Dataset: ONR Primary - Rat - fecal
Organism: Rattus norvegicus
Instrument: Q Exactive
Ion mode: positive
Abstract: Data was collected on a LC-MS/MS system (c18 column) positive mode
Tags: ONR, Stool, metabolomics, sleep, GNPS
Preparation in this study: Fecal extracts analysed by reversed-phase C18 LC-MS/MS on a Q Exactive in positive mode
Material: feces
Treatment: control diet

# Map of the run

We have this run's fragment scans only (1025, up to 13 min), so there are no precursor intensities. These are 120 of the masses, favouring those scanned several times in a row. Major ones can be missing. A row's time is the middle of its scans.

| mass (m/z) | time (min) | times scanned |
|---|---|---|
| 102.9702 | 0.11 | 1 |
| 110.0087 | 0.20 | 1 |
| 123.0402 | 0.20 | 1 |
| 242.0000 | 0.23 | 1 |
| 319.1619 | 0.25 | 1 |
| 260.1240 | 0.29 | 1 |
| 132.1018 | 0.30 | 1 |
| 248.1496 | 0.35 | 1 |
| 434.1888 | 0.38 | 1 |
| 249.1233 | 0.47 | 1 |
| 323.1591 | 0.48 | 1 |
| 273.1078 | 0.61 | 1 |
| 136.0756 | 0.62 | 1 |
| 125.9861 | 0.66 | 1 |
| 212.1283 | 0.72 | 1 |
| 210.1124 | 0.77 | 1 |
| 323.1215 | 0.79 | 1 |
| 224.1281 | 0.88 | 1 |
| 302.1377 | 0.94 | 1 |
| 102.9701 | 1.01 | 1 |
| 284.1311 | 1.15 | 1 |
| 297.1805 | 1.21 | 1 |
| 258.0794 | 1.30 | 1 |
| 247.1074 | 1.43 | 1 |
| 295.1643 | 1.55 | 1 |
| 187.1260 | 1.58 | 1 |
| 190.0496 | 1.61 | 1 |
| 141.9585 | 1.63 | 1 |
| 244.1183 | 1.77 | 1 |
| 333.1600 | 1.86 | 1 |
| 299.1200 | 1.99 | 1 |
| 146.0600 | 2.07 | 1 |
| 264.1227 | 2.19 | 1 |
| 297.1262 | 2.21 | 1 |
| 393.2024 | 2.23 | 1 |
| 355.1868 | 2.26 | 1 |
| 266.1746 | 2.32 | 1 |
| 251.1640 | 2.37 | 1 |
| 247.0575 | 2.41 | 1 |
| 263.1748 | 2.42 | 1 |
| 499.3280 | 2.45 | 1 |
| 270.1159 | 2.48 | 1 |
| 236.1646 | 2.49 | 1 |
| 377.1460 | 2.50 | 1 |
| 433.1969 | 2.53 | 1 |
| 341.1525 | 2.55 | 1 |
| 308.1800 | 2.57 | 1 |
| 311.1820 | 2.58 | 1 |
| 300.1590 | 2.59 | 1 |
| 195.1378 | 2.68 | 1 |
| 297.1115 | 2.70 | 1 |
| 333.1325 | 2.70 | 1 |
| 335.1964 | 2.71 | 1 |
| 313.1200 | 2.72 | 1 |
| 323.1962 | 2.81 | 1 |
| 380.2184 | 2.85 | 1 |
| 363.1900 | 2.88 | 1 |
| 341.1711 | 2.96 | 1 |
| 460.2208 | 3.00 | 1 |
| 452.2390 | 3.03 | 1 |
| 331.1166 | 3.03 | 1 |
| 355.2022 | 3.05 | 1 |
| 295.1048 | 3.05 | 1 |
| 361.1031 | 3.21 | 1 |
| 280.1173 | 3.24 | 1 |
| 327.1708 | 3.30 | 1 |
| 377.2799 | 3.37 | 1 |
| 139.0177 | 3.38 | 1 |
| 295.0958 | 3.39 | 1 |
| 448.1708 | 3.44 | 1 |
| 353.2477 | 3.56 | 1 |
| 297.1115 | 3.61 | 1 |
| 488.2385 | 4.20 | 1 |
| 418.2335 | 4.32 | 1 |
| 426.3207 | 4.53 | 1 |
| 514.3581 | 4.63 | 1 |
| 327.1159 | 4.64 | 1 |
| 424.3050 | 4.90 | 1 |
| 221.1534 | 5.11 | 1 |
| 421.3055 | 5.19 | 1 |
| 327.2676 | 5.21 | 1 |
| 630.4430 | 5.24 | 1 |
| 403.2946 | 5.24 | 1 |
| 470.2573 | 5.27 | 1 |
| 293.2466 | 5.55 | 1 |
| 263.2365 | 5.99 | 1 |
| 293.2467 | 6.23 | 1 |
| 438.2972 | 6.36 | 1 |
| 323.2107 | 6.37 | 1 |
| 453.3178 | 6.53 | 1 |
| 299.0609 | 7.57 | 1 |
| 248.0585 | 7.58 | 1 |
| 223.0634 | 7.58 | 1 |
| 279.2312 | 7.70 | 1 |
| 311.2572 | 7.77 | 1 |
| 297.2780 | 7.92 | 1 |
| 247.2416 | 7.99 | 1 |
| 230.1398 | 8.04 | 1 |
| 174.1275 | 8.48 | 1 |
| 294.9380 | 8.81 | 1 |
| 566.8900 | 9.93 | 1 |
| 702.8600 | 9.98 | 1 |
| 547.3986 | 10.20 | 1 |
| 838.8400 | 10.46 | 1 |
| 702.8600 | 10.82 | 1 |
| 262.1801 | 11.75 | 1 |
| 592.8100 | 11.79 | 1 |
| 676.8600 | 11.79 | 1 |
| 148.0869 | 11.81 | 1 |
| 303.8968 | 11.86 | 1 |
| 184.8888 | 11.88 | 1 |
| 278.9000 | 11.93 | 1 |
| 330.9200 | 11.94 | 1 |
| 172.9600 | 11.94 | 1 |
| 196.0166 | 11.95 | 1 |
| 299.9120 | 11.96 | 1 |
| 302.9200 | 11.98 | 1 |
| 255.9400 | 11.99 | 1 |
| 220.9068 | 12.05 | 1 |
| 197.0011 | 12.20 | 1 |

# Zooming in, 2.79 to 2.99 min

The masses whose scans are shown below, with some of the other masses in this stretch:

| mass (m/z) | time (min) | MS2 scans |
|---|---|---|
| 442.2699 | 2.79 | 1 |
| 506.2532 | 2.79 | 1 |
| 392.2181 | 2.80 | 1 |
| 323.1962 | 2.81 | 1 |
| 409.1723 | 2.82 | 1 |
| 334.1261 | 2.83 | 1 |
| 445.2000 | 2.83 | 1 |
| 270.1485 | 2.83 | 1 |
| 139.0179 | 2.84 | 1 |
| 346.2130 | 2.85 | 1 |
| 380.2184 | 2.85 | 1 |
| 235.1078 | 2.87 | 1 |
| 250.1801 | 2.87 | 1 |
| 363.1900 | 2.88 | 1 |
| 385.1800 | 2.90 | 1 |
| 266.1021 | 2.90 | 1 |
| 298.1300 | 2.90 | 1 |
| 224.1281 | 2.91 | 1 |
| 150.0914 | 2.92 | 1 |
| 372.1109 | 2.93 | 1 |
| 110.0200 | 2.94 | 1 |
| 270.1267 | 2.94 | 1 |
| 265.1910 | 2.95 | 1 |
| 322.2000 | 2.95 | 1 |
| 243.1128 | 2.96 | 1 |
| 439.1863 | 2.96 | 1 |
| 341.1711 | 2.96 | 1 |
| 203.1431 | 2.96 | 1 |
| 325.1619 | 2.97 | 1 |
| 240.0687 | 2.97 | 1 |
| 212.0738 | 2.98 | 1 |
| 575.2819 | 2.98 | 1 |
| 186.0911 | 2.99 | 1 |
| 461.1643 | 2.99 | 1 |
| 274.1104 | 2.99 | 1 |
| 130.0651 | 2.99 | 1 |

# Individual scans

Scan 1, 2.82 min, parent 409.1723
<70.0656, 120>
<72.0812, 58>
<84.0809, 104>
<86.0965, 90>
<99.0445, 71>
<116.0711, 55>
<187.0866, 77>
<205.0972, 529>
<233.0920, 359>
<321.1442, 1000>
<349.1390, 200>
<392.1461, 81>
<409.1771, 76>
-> Small ions: 99.0445 C5H7O2+, 86.0965 C5H12N+, 84.0809 C5H10N+, 72.0812 C4H10N+, 70.0656 C4H8N+. Tentative formulas, best first: C18H25N4O7+, score 0.49. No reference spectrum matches.

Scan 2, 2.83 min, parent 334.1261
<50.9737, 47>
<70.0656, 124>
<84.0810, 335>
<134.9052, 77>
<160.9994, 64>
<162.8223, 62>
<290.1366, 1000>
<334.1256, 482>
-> Mass differences fit CO2 to 290.1366. Ion formula probably C15H21NNaO6+. This ion alone may not settle the call. Confidence 0.81.

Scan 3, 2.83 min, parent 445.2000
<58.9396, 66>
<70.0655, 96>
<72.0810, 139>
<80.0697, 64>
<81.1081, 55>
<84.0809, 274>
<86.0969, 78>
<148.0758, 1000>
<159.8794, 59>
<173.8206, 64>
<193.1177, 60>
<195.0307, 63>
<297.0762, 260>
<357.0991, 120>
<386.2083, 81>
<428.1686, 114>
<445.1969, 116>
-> Small ions: 86.0969 C5H12N+, 84.0809 C5H10N+, 72.0810 C4H10N+, 70.0655 C4H8N+. Tentative formulas, best first: C20H33N2O7S+, score 0.09. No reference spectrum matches.

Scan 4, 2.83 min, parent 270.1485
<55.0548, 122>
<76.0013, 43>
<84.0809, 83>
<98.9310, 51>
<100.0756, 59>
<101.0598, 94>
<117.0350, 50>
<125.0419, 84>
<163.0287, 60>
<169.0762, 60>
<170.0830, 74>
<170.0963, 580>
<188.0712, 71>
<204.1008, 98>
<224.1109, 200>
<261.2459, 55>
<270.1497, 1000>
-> C17H20NO2+; most likely C17H19NO2 as [M+H]+. No structure assigned. A better scan would help confirm this. Confidence 0.78.

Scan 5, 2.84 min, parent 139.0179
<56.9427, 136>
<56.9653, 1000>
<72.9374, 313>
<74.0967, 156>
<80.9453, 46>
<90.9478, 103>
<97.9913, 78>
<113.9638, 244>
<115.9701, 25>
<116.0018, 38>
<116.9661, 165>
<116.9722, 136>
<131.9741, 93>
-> Likely inorganic or metal-containing ion. Confidence 0.80.

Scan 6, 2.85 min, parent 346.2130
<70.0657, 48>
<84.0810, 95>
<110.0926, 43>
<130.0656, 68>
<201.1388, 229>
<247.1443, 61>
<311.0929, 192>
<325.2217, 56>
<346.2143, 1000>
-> Small ions: 130.0656 C9H8N+, 84.0810 C5H10N+, 70.0657 C4H8N+. No confident formula. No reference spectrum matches.

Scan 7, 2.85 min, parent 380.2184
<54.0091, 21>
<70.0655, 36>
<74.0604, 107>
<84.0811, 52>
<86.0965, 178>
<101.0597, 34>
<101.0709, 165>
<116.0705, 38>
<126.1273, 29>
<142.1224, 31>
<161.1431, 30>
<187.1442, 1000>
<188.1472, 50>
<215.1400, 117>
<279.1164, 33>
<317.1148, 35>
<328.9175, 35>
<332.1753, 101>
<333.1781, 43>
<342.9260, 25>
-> C19H30N3O5+; most likely C19H29N3O5 as [M+H]+. No structure assigned. Confidence 0.97.
Candidates for C19H29N3O5 [M+H]+, with the chance of each:
Thr-Ile-Phe, CCC(C)C(NC(=O)C(N)C(C)O)C(=O)NC(Cc1ccccc1)C(=O)O: 44%
Thr-Leu-Phe, CC(C)CC(NC(=O)C(N)C(C)O)C(=O)NC(Cc1ccccc1)C(=O)O: 7%
other: 49%

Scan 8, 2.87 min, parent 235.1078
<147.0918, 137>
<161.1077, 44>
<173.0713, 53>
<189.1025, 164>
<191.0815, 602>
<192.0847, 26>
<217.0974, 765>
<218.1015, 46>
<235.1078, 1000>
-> Mass differences fit H2O to 217.0974, CH2O2 to 189.1025. Tentatively 4-(2-hydroxyethyl)-6,7-dimethyl-1H-quinoxaline-2,3-dione, Cc1cc2[nH]c(=O)c(=O)n(CCO)c2cc1C (C12H14N2O3, [M+H]+). Confidence 0.56.
Candidates for C12H14N2O3 [M+H]+, with the chance of each:
4-(2-hydroxyethyl)-6,7-dimethyl-1H-quinoxaline-2,3-dione, Cc1cc2[nH]c(=O)c(=O)n(CCO)c2cc1C: 56%
other: 44%

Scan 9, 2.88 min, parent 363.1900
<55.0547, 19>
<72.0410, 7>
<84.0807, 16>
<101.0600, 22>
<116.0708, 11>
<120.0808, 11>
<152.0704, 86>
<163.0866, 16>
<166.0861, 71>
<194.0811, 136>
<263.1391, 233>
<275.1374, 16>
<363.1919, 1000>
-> Ion formula probably C19H27N2O5+. This ion alone may not settle the call. Confidence 0.63.

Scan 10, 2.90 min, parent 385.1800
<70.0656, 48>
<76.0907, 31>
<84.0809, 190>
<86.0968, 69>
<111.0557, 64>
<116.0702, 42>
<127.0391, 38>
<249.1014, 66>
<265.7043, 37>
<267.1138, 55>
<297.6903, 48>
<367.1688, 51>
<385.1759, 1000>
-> Mass differences fit H2O to 367.1688. Small ions: 116.0702 C5H10NO2+, 111.0557 C5H7N2O+, 86.0968 C5H12N+, 84.0809 C5H10N+, 70.0656 C4H8N+. Tentative formulas, best first: C19H25N6OS+, score 0.12. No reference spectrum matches.

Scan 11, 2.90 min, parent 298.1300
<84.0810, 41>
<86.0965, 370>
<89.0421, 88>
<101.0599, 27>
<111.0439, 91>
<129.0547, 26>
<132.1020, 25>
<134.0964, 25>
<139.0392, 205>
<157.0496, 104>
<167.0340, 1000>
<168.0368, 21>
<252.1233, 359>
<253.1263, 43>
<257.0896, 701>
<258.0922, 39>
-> C14H20NO6+; most likely C14H19NO6 as [M+H]+. No structure assigned. Confidence 0.94.

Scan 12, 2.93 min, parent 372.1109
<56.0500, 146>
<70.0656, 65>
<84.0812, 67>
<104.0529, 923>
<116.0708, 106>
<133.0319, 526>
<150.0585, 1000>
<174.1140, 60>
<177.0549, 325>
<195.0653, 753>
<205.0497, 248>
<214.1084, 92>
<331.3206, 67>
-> C16H22NO7S+; most likely C16H21NO7S as [M+H]+. No structure assigned. Confidence 0.97.

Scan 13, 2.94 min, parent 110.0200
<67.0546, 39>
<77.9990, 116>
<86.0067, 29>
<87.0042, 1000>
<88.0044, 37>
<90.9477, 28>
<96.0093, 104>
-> Likely inorganic or metal-containing ion. A better scan would help confirm this. Confidence 0.90.

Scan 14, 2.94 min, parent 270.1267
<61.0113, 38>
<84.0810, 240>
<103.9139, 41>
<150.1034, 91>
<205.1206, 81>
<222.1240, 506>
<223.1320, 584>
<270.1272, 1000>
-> Mass differences fit CH4S to 222.1240. Small ions: 84.0810 C5H10N+. Tentative formulas, best first: C12H20N3O2S+, score 0.76. Top candidate: [M+H]+ of C12H19N3O2S. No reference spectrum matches.

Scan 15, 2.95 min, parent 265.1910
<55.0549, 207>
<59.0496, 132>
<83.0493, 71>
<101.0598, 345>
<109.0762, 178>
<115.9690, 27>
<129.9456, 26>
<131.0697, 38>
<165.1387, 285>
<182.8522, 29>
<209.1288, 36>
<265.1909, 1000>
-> Mass differences fit C4H8 to 209.1288. Ion formula probably C15H25N2O2+. Confidence 0.63.

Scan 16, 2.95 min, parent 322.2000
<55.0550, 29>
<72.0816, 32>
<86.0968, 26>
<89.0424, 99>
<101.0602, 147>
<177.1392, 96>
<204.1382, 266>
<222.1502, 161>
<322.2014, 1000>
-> Ion formula probably C18H28NO4+. A better scan would help confirm this. Confidence 0.72.

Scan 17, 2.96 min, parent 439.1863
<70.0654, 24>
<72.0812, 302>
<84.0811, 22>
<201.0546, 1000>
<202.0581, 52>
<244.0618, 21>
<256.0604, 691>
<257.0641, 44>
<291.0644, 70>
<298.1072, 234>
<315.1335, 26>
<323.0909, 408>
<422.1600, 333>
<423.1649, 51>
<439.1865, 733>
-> Mass differences fit NH3 to 422.1600. C24H27N2O6+; most likely C24H26N2O6 as [M+H]+. No structure assigned. Confidence 0.87.

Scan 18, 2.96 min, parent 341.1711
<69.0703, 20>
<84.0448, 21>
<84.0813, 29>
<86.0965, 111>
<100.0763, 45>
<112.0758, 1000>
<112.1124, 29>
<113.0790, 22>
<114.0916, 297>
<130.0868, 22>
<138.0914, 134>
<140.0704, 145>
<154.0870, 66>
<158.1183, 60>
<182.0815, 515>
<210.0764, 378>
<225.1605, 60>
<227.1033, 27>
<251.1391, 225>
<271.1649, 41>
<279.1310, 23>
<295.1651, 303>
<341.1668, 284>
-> Mass differences fit CH2O2 to 295.1651, C8H13NO5 to 138.0914. Ion formula probably C16H25N2O6+. Confidence 0.89.

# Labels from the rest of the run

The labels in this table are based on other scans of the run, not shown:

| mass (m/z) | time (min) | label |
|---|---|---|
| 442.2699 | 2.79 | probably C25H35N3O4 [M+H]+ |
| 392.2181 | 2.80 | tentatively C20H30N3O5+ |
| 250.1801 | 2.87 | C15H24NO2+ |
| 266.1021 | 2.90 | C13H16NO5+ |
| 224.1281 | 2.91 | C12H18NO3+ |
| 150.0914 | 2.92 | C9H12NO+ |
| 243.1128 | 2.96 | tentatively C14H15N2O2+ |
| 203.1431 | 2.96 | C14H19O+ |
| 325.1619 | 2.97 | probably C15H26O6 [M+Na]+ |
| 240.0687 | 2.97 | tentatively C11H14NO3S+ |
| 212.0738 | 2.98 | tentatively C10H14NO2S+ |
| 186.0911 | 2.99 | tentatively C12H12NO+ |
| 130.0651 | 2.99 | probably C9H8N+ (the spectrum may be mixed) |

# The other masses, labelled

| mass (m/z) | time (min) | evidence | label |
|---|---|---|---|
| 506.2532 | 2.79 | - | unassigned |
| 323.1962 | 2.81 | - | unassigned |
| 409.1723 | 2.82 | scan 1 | unassigned |
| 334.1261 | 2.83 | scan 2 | tentatively C15H21NNaO6+ |
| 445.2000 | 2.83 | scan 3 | unassigned |
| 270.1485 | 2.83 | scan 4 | probably C17H19NO2 [M+H]+ |
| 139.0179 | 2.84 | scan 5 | probably an inorganic or metal-containing ion |
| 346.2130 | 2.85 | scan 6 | unassigned |
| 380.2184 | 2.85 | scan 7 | probably C19H29N3O5 [M+H]+ |
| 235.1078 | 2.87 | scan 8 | tentatively 4-(2-hydroxyethyl)-6,7-dimethyl-1H-quinoxaline-2,3-dione, C12H14N2O3 [M+H]+ |
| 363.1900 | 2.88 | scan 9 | tentatively C19H27N2O5+ |
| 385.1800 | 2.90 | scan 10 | unassigned |
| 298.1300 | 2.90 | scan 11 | probably C14H19NO6 [M+H]+ |
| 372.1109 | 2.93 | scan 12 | probably C16H21NO7S [M+H]+ |
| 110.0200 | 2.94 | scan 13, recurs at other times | probably an inorganic or metal-containing ion (perhaps background, or a peak's tail) |
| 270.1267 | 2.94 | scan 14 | unassigned |
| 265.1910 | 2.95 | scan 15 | tentatively C15H25N2O2+ |
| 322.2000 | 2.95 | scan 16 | tentatively C18H28NO4+ |
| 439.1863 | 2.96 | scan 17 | probably C24H26N2O6 [M+H]+ |
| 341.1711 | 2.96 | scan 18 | tentatively C16H25N2O6+ |
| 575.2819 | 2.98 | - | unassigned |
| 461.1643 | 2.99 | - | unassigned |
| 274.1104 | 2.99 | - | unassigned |